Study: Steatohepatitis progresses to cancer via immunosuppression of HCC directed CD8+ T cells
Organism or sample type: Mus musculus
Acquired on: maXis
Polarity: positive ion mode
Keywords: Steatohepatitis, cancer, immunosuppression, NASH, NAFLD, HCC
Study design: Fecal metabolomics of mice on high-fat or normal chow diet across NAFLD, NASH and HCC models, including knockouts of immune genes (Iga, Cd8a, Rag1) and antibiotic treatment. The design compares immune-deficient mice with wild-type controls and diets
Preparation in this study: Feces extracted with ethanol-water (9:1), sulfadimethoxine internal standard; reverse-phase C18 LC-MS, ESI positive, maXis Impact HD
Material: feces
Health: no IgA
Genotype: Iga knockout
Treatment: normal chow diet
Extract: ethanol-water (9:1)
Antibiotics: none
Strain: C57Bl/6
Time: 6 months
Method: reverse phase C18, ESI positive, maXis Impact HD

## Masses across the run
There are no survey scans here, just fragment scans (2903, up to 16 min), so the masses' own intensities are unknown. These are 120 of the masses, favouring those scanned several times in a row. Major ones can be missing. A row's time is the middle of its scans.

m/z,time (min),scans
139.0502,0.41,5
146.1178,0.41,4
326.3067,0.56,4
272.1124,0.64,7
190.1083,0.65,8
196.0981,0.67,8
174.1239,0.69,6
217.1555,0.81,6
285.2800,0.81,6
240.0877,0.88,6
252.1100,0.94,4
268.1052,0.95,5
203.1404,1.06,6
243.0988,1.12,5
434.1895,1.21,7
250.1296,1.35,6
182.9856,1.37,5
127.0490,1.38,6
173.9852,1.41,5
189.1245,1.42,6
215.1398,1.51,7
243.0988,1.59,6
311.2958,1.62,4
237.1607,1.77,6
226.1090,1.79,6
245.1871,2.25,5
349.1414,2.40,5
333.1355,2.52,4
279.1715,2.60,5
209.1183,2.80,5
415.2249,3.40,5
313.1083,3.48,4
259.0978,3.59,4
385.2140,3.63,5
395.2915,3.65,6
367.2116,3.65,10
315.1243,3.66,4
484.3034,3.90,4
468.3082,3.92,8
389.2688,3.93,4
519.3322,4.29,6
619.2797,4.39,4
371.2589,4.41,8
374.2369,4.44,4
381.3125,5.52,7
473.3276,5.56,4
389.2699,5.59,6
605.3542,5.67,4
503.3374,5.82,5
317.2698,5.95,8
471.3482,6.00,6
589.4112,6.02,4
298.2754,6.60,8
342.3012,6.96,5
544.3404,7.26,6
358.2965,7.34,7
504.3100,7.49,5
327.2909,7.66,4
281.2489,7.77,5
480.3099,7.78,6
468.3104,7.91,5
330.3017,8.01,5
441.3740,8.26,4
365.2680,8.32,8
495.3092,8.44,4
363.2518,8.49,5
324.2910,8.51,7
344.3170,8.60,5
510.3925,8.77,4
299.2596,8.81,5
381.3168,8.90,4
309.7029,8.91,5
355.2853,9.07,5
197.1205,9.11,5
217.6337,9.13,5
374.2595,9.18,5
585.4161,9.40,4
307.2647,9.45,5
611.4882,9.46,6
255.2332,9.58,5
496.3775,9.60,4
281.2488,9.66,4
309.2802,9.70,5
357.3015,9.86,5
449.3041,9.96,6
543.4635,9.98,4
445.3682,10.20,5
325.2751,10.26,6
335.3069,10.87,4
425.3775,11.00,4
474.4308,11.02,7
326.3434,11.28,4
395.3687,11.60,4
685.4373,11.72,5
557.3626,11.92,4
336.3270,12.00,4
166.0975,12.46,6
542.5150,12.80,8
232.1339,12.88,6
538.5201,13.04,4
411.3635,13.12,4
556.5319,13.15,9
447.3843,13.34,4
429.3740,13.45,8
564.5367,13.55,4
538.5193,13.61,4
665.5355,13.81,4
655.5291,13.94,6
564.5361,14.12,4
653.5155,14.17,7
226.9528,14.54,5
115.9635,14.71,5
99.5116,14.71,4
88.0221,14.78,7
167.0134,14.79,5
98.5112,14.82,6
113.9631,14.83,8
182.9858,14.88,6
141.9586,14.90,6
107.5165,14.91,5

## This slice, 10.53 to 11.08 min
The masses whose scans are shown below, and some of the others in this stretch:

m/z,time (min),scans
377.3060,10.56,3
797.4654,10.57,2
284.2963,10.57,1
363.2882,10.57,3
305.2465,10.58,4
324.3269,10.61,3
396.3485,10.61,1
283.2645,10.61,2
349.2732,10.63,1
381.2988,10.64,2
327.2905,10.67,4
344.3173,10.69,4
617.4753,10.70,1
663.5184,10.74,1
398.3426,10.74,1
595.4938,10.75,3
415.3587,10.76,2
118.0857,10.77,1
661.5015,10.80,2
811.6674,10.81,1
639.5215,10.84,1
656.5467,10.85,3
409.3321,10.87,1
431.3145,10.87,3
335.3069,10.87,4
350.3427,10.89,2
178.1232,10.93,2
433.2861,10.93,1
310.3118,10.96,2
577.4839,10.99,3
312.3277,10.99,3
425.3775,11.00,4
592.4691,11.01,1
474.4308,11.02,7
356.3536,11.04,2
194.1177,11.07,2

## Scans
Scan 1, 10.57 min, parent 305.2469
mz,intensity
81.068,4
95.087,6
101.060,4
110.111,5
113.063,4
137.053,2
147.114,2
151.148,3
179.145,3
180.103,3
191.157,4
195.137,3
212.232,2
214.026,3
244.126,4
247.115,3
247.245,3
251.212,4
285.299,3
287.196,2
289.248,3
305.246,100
Best ion formula, uncertain: C20H33O2+. This scan alone may not settle the call.

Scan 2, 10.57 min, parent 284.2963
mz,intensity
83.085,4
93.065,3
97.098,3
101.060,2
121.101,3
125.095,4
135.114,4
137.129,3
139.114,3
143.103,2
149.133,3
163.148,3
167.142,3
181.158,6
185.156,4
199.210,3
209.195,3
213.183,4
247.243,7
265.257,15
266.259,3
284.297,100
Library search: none. No confident formula. By mass alone: 83.085 C6H11+.

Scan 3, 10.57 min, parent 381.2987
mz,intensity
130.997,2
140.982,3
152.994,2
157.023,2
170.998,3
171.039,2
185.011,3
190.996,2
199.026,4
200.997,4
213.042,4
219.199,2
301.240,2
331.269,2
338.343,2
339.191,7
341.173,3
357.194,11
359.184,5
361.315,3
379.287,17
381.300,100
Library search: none. No confident formula. By mass alone: 171.039 C6H7N2O4+.

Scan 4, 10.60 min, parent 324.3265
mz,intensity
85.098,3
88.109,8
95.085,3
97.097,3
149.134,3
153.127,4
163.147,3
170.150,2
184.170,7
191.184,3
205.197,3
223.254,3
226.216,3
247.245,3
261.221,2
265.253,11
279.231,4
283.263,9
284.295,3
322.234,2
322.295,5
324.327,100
Best ion formula, uncertain: C21H42NO+. This scan alone may not settle the call.

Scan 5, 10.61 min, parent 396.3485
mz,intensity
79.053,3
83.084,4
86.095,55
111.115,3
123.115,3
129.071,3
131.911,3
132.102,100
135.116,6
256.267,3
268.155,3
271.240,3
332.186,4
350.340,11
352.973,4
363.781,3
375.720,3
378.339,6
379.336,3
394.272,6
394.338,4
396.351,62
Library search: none. No confident formula. By mass alone: 135.116 C10H15+, 132.102 C6H14NO2+.

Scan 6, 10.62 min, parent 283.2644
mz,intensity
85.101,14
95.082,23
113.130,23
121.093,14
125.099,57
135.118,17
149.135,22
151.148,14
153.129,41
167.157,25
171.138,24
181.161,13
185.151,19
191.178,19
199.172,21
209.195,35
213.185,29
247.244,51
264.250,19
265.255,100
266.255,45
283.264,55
Ion formula C18H35O2+; adduct and structure open. Some main peaks are unassigned, so the spectrum may be mixed.

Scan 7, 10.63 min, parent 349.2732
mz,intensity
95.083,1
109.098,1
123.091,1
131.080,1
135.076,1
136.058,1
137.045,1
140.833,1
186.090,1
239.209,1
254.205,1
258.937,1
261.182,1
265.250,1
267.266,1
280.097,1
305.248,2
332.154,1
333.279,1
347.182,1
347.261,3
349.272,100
Best ion formula, uncertain: C22H37O3+. This scan alone may not settle the call.

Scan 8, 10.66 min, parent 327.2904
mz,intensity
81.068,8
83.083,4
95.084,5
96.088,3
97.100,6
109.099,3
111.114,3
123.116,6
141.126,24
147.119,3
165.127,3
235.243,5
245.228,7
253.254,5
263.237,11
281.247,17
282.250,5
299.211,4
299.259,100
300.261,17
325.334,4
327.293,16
C20H39O3+; most likely C20H38O3 as [M+H]+. No structure assigned. This scan alone may not settle the call.
Peak assignments:
  123.116: C9H15+
  141.126: C9H17O+
  263.237: C18H31O+
  281.247: C18H33O2+
  299.259: C18H35O3+
  327.293: precursor

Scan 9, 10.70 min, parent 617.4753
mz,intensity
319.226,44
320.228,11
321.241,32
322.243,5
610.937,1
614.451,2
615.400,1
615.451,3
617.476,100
C36H66NaO6+; most likely C36H66O6 as [M+Na]+. No structure assigned.
Peak assignments:
  319.226: C20H31O3+
  321.241: C20H33O3+
  617.476: precursor

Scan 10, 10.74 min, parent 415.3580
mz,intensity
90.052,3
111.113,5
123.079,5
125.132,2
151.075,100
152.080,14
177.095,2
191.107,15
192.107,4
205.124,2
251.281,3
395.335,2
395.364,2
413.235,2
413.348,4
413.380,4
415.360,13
Best ion formula, uncertain: C28H47O2+. This scan alone may not settle the call.
Structure candidates for C28H46O2 [M+H]+, most likely first:
  CC(=CCCC1(C)CCc2cc(O)c(C)c(C)c2O1)CCCC(C)CCCC(C)C (11%)
  CC(=CCCC(C)CCCC1(C)CCc2cc(O)c(C)c(C)c2O1)CCCC(C)C (10%)
  CC(C)=CCCC(C)CCCC(C)CCCC1(C)CCc2cc(O)c(C)c(C)c2O1 (9%)
  CC(C)=CCCC(C)CCCC(C)CCCC1(C)CCc2c(C)c(O)cc(C)c2O1 (4%)
  CC(=CCCC(C)CCCC1(C)CCc2c(C)c(O)cc(C)c2O1)CCCC(C)C (3%)
  none of these (63%)
Peak assignments:
  151.075: C9H11O2+
  415.360: precursor

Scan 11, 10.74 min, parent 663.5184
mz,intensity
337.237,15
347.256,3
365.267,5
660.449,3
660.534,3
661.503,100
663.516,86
Best ion formula, uncertain: C36H73NO7P+. What was isolated is the M+1 isotope of that ion.

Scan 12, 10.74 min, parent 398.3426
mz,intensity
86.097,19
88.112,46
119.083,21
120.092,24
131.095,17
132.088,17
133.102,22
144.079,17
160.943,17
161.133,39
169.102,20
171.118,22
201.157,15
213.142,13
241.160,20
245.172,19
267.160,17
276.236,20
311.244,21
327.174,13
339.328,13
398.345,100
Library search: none. No confident formula. By mass alone: 88.112 C5H14N+.

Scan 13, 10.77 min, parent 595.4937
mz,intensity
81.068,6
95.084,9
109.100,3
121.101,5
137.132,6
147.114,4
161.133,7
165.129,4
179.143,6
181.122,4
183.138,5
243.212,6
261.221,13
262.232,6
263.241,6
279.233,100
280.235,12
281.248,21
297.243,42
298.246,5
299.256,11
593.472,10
Comes out with scan 9, and together they fit one molecule, C36H66O6, as [M+Na]+ there and [M+H]+ here. So this ion is probably C36H67O6+.

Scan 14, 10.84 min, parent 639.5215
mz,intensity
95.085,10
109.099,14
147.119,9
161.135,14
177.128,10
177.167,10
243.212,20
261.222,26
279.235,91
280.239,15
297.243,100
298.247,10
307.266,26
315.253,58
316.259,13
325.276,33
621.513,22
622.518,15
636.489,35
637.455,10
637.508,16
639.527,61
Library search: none. No confident formula. By mass alone: 95.085 C7H11+.

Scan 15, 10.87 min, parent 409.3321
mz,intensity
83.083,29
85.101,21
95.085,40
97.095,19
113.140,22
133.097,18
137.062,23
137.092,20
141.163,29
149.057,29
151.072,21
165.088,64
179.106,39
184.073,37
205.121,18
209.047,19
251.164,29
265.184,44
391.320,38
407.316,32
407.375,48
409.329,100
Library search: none. No confident formula. Mass differences fit H2O to 391.320. By mass alone: 141.163 C10H21+, 133.097 C5H13N2O2+, 85.101 C6H13+.

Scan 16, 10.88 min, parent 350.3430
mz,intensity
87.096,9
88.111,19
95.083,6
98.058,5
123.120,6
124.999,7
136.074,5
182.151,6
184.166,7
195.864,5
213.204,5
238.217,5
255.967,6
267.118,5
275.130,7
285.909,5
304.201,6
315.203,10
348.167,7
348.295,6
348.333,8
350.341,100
Best ion formula, uncertain: C23H44NO+.

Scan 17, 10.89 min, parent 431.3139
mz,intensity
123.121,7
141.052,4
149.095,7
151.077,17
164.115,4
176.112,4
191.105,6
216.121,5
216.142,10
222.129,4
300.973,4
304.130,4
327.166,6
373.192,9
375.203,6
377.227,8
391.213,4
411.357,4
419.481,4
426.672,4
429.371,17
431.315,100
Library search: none. No confident formula.

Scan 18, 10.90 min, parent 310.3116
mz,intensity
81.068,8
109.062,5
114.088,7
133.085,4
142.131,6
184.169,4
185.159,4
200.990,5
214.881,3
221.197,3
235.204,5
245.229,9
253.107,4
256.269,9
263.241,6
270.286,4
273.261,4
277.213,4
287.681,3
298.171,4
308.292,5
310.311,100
Best ion formula, uncertain: C20H40NO+. This scan alone may not settle the call.

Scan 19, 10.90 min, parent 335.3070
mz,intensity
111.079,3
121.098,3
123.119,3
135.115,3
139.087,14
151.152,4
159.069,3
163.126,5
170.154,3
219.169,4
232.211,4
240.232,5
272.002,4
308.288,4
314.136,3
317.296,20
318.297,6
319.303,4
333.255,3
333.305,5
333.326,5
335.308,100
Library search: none. Tentative formulas, best first: C21H39N2O+, score 0.87. If right, neutral C21H38N2O, [M+H]+. Assuming C21H39N2O+: assigned ions: 317.296 C21H37N2+, 240.232 C15H30NO+, 170.154 C10H20NO+, 139.087 C7H11N2O+. Mass differences fit H2O to 317.296.

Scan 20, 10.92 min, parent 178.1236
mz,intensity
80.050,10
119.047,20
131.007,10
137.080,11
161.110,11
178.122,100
Best ion formula, uncertain: C11H16NO+. This scan alone may not settle the call.

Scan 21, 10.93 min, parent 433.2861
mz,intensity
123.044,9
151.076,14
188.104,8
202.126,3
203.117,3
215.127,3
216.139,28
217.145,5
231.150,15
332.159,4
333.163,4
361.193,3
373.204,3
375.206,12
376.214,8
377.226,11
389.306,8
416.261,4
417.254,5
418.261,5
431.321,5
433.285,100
C28H37N2O2+; most likely C28H36N2O2 as [M+H]+. No structure assigned.
Structure candidates for C28H36N2O2 [M+H]+, most likely first:
  CCOc1ccc2c(c1)C(C)=CC(C)(C)N2c1cc(OCC)cc2c1NC(C)(C)C=C2C (44%)
  none of these (56%)
Peak assignments:
  123.044: C7H7O2+
  203.117: C12H15N2O+
  216.139: C14H18NO+
  231.150: C14H19N2O+
  375.206: C24H27N2O2+
  376.214: C24H28N2O2+•
  417.254: C27H33N2O2+
  418.261: C27H34N2O2+•
  433.285: precursor

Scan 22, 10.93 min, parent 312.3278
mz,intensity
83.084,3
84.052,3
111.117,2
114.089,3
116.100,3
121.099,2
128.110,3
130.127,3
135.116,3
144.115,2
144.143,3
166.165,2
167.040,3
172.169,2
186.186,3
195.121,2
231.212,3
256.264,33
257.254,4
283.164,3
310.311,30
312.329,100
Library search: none. Tentative formulas, best first: C20H42NO+, score 0.71. If right, neutral C20H41NO, [M+H]+. Assuming C20H42NO+: peaks explained: 256.264 C16H34NO+, 186.186 C11H24NO+, 172.169 C10H22NO+, 135.116 C10H15+, 111.117 C8H15+, 83.084 C6H11+. Mass differences fit C4H8 to 256.264.

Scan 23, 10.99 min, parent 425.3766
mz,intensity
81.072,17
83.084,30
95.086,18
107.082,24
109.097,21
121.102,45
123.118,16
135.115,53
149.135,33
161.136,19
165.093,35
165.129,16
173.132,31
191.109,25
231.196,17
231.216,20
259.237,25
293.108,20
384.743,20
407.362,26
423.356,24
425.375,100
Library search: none. No confident formula. By mass alone: 173.132 C13H17+, 107.082 C3H11N2O2+.

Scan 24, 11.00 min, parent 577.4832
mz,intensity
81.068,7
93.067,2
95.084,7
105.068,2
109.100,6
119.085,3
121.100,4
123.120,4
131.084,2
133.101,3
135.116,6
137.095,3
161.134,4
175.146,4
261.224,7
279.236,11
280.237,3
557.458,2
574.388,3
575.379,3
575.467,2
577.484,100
Best ion formula, uncertain: C36H65O5+. This scan alone may not settle the call.

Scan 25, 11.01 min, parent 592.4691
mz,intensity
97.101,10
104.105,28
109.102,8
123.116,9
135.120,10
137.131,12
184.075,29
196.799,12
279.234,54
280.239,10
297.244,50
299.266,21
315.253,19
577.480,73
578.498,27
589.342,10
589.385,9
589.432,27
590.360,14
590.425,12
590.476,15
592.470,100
Ion formula C32H67NO6P+; adduct and structure open. This scan alone may not settle the call.

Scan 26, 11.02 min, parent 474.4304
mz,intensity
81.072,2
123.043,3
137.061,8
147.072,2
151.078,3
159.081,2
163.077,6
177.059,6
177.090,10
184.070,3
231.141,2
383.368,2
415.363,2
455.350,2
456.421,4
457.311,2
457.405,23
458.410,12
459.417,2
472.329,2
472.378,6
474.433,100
Best ion formula, uncertain: C31H56NO2+. This scan alone may not settle the call.
Peak assignments:
  123.043: C7H7O2+
  159.081: C11H11O+
  177.090: C11H13O2+
  383.368: C28H47+
  456.421: C31H54NO+
  457.405: C31H53O2+
  458.410: C31H54O2+•
  474.433: precursor

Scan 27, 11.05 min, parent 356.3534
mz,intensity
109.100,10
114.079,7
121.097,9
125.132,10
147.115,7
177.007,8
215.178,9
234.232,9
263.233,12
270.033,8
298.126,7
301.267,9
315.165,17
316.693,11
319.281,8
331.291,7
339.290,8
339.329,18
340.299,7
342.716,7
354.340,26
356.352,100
Best ion formula, uncertain: C22H46NO2+.

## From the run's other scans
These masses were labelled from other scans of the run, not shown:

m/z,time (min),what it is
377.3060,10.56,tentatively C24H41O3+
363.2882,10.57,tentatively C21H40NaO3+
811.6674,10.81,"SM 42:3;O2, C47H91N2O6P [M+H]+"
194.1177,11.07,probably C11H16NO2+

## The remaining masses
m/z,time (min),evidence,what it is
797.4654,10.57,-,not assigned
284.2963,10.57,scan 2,not assigned
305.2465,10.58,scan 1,tentatively C20H33O2+
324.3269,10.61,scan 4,tentatively C21H42NO+
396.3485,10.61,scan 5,not assigned
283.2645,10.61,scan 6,probably C18H35O2+ (the spectrum may be mixed)
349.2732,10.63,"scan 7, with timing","tentatively C22H37O3+, though it may just be [M+Na]+ of the molecule that gives 327.2905 (C20H38O3)"
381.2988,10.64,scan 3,not assigned
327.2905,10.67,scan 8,probably C20H38O3 [M+H]+
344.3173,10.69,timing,probably [M+NH4]+ of the molecule that gives 327.2905 (C20H38O3)
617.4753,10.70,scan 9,probably C36H66O6 [M+Na]+
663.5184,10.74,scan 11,perhaps an isotope peak of C36H73NO7P+
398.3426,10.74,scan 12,not assigned
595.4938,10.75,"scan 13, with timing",probably [M+H]+ of the molecule that gives 617.4753 (C36H66O6)
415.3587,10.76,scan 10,tentatively C28H47O2+
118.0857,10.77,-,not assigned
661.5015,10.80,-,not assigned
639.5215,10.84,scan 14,not assigned
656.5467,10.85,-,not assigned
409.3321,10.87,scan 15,not assigned
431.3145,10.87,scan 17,not assigned
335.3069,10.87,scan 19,not assigned
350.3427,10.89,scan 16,tentatively C23H44NO+
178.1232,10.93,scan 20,tentatively C11H16NO+
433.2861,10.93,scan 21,probably C28H36N2O2 [M+H]+
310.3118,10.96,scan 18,tentatively C20H40NO+
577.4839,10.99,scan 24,tentatively C36H65O5+
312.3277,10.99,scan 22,not assigned
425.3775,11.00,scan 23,not assigned
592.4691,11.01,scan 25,probably C32H67NO6P+
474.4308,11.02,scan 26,tentatively C31H56NO2+
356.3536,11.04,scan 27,tentatively C22H46NO2+

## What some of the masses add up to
- At 10.67 min, 2 masses probably come from one molecule, C20H38O3: 327.2905 [M+H]+ and 344.3173 [M+NH4]+.
- At 10.70 min, 2 masses probably come from one molecule, C36H66O6: 617.4753 [M+Na]+ and 595.4938 [M+H]+.